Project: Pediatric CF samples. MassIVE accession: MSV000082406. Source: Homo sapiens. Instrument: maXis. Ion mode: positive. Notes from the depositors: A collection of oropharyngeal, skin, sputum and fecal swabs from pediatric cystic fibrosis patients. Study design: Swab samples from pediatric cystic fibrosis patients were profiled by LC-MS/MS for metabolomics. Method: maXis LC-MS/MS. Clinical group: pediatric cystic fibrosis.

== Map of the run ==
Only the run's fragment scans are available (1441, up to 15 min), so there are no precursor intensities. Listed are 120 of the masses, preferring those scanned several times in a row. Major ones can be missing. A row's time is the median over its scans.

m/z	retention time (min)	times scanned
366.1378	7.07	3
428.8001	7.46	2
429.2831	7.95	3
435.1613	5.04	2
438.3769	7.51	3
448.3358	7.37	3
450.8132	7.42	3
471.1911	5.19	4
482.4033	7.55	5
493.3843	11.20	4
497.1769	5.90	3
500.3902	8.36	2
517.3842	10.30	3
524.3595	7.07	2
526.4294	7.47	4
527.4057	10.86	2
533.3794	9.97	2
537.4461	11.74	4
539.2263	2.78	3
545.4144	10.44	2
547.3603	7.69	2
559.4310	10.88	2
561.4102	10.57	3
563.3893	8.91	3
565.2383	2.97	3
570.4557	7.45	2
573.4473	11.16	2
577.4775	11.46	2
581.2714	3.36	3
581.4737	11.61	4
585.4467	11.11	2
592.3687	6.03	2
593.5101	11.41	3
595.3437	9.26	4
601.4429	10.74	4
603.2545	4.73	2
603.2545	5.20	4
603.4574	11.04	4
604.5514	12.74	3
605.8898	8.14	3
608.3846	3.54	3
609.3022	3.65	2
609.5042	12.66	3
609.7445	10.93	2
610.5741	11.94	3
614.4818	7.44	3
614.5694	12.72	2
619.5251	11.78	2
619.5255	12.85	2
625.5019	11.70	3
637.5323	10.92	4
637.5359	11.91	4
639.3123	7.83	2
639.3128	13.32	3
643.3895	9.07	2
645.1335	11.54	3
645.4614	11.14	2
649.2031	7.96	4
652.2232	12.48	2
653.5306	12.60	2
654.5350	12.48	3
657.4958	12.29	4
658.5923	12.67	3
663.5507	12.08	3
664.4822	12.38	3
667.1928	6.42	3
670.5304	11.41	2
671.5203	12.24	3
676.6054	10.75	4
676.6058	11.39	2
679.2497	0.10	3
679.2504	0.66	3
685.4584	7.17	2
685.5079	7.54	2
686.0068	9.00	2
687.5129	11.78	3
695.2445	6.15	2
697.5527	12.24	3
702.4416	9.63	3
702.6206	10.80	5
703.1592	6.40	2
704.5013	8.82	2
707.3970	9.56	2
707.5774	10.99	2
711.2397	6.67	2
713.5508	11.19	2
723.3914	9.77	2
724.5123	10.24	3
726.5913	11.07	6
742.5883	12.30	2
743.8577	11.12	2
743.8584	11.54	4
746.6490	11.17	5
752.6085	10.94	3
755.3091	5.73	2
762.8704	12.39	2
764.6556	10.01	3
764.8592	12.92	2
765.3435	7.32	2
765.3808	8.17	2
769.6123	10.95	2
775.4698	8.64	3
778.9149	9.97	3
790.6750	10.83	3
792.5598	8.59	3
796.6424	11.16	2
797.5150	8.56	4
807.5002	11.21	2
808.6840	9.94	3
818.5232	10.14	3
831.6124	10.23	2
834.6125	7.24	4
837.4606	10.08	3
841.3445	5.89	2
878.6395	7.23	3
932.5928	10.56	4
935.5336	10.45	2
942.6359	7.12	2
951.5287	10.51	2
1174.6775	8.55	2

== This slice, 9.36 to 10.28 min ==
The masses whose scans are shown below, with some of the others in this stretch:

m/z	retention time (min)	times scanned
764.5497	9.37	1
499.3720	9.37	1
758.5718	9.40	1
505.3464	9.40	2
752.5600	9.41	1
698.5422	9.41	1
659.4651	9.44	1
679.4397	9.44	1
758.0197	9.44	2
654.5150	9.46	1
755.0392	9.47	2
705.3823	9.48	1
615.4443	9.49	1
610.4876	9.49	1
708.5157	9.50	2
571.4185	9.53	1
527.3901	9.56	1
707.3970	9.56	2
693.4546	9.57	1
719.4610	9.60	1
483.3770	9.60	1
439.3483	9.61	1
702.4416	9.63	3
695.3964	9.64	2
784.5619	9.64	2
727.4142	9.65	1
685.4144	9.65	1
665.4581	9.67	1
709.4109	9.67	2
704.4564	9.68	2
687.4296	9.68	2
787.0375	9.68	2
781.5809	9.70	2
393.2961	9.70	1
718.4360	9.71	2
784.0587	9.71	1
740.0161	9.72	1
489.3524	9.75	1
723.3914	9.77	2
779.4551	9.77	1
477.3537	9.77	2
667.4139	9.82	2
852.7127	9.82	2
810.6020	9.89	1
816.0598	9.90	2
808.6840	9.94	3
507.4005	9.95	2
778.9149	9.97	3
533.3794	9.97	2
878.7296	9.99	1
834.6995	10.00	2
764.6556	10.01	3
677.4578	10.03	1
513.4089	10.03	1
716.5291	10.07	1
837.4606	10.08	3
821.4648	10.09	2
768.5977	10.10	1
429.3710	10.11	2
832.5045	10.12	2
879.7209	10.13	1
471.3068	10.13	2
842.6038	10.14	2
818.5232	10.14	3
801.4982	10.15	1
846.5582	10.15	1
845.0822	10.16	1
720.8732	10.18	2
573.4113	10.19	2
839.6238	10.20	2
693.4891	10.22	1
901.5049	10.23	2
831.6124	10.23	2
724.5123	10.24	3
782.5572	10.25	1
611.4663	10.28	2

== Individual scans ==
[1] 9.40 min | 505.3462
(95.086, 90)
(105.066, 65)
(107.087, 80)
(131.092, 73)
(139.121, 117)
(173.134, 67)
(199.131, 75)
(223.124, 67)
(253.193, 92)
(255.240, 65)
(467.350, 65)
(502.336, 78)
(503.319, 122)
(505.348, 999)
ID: Best ion formula, uncertain: C28H50NaO6+. This scan alone may not settle the call.

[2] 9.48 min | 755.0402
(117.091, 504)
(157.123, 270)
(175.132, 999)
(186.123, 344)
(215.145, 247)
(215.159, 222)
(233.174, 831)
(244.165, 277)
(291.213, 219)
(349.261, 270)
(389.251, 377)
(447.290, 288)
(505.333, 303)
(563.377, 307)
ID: Low-mass fragments fit 117.091 C6H13O2+.

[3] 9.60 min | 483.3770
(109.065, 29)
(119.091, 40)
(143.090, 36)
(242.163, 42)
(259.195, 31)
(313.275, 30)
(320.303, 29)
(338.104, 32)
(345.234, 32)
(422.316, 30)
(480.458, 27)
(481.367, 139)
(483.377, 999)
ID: Best ion formula, uncertain: C30H52NaO3+. This scan alone may not settle the call.

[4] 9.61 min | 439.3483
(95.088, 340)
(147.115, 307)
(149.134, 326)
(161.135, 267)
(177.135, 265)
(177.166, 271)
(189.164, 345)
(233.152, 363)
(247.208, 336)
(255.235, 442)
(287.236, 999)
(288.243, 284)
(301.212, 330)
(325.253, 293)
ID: Not annotated.

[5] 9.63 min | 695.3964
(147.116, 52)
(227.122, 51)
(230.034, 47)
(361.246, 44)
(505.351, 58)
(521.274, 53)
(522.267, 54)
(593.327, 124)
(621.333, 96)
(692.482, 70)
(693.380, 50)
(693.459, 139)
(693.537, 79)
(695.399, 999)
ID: Low-mass fragments fit 147.116 C11H15+.

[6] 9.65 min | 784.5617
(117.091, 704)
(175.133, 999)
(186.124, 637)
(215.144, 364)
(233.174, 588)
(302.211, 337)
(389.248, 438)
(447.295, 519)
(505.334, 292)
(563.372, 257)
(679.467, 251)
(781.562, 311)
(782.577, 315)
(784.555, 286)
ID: Low-mass fragments fit 117.091 C6H13O2+.

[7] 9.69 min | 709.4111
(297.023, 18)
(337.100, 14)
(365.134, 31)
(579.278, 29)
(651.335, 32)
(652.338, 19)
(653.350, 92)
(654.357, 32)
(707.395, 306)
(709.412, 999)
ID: Mass differences fit C4H8 to 653.350. Candidate ion formulas, none certain: C36H62NaO12+ 0.14.

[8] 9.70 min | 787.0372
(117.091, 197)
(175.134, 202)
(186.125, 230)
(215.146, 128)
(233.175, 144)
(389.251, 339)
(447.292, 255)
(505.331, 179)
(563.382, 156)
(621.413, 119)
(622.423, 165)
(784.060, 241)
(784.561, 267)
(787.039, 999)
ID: Low-mass fragments fit 117.091 C6H13O2+.

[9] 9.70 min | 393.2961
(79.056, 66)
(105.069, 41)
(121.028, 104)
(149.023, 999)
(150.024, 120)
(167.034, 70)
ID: Ion C22H42NaO4+, likely [M+Na]+ of C22H42O4; structure open.

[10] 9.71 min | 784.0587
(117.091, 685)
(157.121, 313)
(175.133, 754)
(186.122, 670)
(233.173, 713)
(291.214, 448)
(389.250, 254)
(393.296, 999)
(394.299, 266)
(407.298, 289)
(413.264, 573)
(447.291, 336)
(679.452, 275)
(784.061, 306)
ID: Low-mass fragments fit 117.091 C6H13O2+.

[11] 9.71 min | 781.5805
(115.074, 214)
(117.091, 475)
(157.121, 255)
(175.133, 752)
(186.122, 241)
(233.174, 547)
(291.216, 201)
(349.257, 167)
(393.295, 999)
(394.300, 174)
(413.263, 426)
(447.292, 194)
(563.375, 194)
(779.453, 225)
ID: Low-mass fragments fit 117.091 C6H13O2+.

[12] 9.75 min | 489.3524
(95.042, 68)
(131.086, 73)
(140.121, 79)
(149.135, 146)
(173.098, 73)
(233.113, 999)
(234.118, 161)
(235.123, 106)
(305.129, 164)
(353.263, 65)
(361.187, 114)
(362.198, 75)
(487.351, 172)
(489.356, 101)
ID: Ion C28H50NaO5+, likely [M+Na]+ of C28H50O5; structure open. This scan alone may not settle the call.
Peak assignments:
- 131.086 C10H11+
- 233.113 C12H18NaO3+

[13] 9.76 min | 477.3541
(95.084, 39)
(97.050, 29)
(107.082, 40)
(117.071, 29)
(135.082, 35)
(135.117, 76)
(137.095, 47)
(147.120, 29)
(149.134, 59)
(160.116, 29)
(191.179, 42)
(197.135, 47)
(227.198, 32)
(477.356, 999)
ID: Best ion formula, uncertain: C29H49O5+. This scan alone may not settle the call.

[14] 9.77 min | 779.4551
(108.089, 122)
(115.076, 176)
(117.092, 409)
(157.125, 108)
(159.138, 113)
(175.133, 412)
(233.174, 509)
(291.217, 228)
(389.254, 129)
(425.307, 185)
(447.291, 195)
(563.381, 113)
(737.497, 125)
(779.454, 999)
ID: Low-mass fragments fit 159.138 C9H19O2+, 115.076 C6H11O2+.

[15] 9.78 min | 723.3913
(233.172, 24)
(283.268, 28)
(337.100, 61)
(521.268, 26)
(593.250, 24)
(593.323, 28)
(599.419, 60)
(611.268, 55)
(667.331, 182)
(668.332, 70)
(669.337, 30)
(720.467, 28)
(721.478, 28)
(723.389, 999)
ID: Mass differences fit C4H8 to 667.331.

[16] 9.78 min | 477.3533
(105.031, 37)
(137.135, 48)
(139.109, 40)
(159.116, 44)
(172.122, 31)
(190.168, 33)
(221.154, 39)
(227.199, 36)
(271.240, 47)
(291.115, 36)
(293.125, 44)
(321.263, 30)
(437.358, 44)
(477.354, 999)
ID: Best ion formula, uncertain: C29H49O5+. This scan alone may not settle the call.

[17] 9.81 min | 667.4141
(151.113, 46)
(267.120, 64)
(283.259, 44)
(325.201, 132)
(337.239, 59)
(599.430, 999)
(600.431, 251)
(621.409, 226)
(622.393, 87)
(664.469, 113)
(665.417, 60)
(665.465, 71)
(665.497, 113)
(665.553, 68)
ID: Best ion formula, uncertain: C38H60NaO8+. This scan alone may not settle the call.
Peak assignments:
- 267.120 C12H20NaO5+
- 325.201 C18H29O5+
- 599.430 C37H59O6+ loss of CHNaO2
- 621.409 C37H58NaO6+ loss of CH2O2

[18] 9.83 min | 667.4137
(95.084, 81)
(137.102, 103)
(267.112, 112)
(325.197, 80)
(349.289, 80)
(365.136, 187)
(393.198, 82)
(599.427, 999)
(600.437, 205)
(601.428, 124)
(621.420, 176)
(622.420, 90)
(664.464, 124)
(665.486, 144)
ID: Best ion formula, uncertain: C38H60NaO8+. This scan alone may not settle the call.
Peak assignments:
- 325.197 C16H30NaO5+
- 349.289 C26H37+
- 600.437 C37H60O6+•

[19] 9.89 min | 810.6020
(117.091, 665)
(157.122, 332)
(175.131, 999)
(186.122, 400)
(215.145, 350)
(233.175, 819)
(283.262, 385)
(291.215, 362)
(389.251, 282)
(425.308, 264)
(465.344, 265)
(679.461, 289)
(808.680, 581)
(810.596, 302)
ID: A weak lead: PC 38:4, C46H84NO8P, [M+H]+. This scan alone may not settle the call.
Peak assignments:
- 117.091 C6H13O2+
- 157.122 C9H17O2+
- 175.131 C9H19O3+
- 233.175 C12H25O4+
- 283.262 C18H35O2+
- 291.215 C15H31O5+
- 465.344 C27H47NO5+•
- 810.596 C46H85NO8P+ (precursor)

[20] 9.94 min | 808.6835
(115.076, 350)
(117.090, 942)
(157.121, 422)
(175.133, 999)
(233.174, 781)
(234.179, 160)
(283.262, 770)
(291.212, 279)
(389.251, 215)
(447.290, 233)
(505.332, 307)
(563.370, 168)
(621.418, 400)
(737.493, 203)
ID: [M+NH4]+ of C45H90O10; a weak lead is CCCCCCCCCCCCCCCC(=O)OCCOCCOCCOCCOCCOCCOCCOCCOCCCCCCCCCCCCC or something close to it. This scan alone may not settle the call.
Peak assignments:
- 115.076 C6H11O2+
- 117.090 C6H13O2+
- 157.121 C9H17O2+
- 175.133 C9H19O3+
- 233.174 C12H25O4+
- 283.262 C18H35O2+
- 389.251 C20H37O7+

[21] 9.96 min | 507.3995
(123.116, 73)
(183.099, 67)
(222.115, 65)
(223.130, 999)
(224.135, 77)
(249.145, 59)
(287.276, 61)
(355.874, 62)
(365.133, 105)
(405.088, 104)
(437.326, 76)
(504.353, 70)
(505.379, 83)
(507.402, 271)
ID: Ion C29H56NaO5+, likely [M+Na]+ of C29H56O5; structure open. This scan alone may not settle the call.
Peak assignments:
- 123.116 C9H15+
- 183.099 C8H16NaO3+
- 223.130 C11H20NaO3+
- 249.145 C13H22NaO3+
- 507.402 C29H56NaO5+ (precursor)

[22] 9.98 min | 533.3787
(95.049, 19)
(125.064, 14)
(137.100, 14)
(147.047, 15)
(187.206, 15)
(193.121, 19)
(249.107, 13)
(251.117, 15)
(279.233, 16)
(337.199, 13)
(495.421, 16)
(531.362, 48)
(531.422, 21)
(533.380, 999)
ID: Best ion formula, uncertain: C30H54NaO6+. This ion alone may not settle the call.

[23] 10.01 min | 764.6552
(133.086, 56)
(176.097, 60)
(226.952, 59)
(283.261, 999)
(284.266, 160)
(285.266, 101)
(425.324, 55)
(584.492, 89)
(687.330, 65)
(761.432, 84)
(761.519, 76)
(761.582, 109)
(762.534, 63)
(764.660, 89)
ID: Best ion formula, uncertain: C43H90NO9+. This scan alone may not settle the call.
Peak assignments:
- 283.261 C18H35O2+
- 764.660 C43H90NO9+ (precursor)
Ranked candidates for C43H86O9 [M+NH4]+:
- CCCCCCCCCCCCCCCC(=O)OCCOCCOCCOCCOCCOCCOCCOCCCCCCCCCCCCC 0.34
- something else 0.66

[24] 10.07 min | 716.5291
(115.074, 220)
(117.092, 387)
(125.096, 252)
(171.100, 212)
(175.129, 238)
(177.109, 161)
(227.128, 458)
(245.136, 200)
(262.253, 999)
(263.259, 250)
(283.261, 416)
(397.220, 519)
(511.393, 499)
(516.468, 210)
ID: Best ion formula, uncertain: C39H74NO10+. This scan alone may not settle the call.

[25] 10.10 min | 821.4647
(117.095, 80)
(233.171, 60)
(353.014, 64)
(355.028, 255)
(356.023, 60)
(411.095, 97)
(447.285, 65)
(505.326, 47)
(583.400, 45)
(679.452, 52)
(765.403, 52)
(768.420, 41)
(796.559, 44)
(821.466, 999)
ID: Best ion formula, uncertain: C42H70NaO14+. This scan alone may not settle the call.
Peak assignments:
- 353.014 C14H9O11+
- 447.285 C28H40NaO3+
- 505.326 C31H46NaO4+
- 583.400 C36H55O6+
- 679.452 C40H64NaO7+
- 765.403 C38H62NaO14+ loss of C4H8
- 821.466 C42H70NaO14+ (precursor)

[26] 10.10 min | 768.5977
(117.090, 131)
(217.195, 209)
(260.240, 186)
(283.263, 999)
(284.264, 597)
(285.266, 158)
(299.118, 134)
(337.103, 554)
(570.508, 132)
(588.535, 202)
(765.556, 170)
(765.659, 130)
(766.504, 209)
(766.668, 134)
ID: Best ion formula, uncertain: C44H82NO9+. This scan alone may not settle the call.

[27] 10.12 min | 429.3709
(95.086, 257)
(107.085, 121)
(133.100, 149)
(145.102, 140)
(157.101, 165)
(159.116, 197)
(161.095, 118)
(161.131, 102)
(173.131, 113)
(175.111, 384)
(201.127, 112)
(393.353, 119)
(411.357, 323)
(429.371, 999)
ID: [M+H]+ of C29H48O2; a weak lead is CCC(CCC(C)C1CCC2C3C(=O)C=C4CC(O)CCC4(C)C3CCC12C)C(C)C or something close to it. Likely class: Steroids and steroid derivatives.
Peak assignments:
- 95.086 C7H11+
- 107.085 C8H11+
- 133.100 C10H13+
- 157.101 C12H13+
- 159.116 C12H15+
- 161.095 C11H13O+
- 161.131 C12H17+
- 173.131 C13H17+
- 175.111 C12H15O+
- 201.127 C14H17O+
- 393.353 C29H45+ loss of 2 H2O
- 429.371 C29H49O2+ (precursor)
Ranked candidates for C29H48O2 [M+H]+:
- CCC(CCC(C)C1CCC2C3C(=O)C=C4CC(O)CCC4(C)C3CCC12C)C(C)C 0.24
- 6alpha-hydroxystigmast-4-en-3-one, CCC(CCC(C)C1CCC2C3CC(O)C4=CC(=O)CCC4(C)C3CCC12C)C(C)C 0.10
- CCC(CCC(C)C1CCC2C3C(C=O)=C4CC(O)CCC4(C)C3CCC12C)C(C)C 0.05
- something else 0.61

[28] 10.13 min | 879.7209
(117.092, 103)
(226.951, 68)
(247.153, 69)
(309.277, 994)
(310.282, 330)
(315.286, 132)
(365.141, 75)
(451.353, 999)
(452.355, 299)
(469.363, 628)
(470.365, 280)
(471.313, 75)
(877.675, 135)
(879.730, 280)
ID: Best ion formula, uncertain: C58H96NaO4+. This scan alone may not settle the call.
Peak assignments:
- 117.092 C6H13O2+
- 451.353 C29H48NaO2+
- 469.363 C29H50NaO3+

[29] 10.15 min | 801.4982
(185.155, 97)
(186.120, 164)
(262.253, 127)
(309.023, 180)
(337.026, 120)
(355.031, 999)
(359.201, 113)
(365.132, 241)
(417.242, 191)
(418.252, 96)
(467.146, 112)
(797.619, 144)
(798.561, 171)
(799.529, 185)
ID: Best ion formula, uncertain: C42H73O14+. This scan alone may not settle the call.

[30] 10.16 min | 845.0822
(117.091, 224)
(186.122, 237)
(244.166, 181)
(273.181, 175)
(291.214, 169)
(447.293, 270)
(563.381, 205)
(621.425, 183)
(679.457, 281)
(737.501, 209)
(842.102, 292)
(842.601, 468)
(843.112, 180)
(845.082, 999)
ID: Low-mass fragments fit 117.091 C6H13O2+.

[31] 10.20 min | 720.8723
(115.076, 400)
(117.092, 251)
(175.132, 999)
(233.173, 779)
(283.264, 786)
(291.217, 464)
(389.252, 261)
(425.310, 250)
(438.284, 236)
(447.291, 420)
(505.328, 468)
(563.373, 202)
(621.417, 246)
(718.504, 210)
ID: Low-mass fragments fit 115.076 C6H11O2+.

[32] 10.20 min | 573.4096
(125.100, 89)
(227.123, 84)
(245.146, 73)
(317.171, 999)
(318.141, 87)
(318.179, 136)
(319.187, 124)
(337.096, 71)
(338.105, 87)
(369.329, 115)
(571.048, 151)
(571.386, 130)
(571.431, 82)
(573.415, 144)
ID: Best ion formula, uncertain: C33H58NaO6+. This scan alone may not settle the call.
Peak assignments:
- 317.171 C17H26NaO4+
- 318.179 C17H27NaO4+•
- 319.187 C17H28NaO4+
- 573.415 C33H58NaO6+ (precursor)

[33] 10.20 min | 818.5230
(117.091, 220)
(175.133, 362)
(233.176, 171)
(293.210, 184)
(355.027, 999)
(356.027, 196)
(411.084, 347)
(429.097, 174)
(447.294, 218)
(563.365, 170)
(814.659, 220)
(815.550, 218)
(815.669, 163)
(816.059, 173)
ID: Best ion formula, uncertain: C42H76NO14+.
Peak assignments:
- 117.091 C6H13O2+
- 175.133 C9H19O3+
- 233.176 C15H23NO+•
- 293.210 C18H29O3+
- 355.027 C14H11O11+
- 447.294 C23H43O8+

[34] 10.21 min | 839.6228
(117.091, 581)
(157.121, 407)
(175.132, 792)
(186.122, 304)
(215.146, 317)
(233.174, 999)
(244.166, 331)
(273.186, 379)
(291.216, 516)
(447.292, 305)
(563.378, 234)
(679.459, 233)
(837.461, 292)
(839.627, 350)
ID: Low-mass fragments fit 117.091 C6H13O2+.

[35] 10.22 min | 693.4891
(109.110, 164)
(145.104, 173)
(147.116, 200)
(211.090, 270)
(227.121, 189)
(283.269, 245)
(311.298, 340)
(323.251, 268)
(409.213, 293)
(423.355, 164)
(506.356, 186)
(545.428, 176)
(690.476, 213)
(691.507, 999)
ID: Low-mass fragments fit 147.116 C11H15+.

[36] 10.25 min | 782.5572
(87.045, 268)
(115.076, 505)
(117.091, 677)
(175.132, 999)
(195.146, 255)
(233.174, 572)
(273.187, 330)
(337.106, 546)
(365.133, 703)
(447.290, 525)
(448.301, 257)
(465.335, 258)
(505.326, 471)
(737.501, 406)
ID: Mass differences fit C2H7N to 737.501. Low-mass fragments fit 117.091 C6H13O2+.

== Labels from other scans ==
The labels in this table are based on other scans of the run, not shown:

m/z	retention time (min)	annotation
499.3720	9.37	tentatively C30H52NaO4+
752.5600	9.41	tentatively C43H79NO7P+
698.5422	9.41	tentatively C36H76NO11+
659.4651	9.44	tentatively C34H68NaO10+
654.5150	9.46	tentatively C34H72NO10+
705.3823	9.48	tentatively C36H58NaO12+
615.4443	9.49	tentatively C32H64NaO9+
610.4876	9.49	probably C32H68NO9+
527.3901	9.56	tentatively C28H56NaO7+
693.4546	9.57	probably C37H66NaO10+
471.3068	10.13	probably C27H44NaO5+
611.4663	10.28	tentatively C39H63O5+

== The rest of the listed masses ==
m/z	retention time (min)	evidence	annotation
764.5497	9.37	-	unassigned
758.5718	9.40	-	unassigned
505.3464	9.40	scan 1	tentatively C28H50NaO6+
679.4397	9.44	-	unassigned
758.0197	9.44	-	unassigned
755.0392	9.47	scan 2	unassigned
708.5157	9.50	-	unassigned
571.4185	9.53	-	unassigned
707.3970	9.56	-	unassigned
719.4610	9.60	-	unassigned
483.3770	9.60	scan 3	tentatively C30H52NaO3+
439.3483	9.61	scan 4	unassigned
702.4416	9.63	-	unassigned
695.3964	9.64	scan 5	unassigned
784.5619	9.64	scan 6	unassigned
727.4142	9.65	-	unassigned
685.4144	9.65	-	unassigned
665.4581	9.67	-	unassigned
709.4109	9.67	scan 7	unassigned
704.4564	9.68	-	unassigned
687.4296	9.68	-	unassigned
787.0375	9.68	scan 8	unassigned
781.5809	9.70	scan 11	unassigned
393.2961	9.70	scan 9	probably C22H42O4 [M+Na]+
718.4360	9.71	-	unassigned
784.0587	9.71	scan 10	unassigned
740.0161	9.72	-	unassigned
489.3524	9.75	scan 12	probably C28H50O5 [M+Na]+
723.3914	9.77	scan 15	unassigned
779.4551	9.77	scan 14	unassigned
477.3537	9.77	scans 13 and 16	tentatively C29H49O5+
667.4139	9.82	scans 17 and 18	tentatively C38H60NaO8+
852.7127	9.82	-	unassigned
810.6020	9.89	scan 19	tentatively PC 38:4, C46H84NO8P [M+H]+
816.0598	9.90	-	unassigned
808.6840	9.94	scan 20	tentatively CCCCCCCCCCCCCCCC(=O)OCCOCCOCCOCCOCCOCCOCCOCCOCCCCCCCCCCCCC or an isomer, C45H90O10 [M+NH4]+, usually a lab contaminant
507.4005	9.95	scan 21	probably C29H56O5 [M+Na]+
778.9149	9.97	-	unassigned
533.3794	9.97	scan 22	tentatively C30H54NaO6+
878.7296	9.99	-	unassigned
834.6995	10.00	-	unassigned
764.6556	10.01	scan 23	tentatively C43H90NO9+
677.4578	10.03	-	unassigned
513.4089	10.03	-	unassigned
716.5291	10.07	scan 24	tentatively C39H74NO10+
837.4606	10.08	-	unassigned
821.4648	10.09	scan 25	tentatively C42H70NaO14+
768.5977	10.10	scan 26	tentatively C44H82NO9+
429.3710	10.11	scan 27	tentatively CCC(CCC(C)C1CCC2C3C(=O)C=C4CC(O)CCC4(C)C3CCC12C)C(C)C or an isomer, C29H48O2 [M+H]+
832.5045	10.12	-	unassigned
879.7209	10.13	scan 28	tentatively C58H96NaO4+
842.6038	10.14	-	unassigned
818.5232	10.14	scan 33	tentatively C42H76NO14+
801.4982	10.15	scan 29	tentatively C42H73O14+
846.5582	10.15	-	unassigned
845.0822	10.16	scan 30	unassigned
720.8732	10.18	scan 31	unassigned
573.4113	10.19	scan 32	tentatively C33H58NaO6+
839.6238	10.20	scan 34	unassigned
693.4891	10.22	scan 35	unassigned
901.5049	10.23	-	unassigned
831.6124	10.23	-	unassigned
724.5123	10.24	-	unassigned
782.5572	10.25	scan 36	unassigned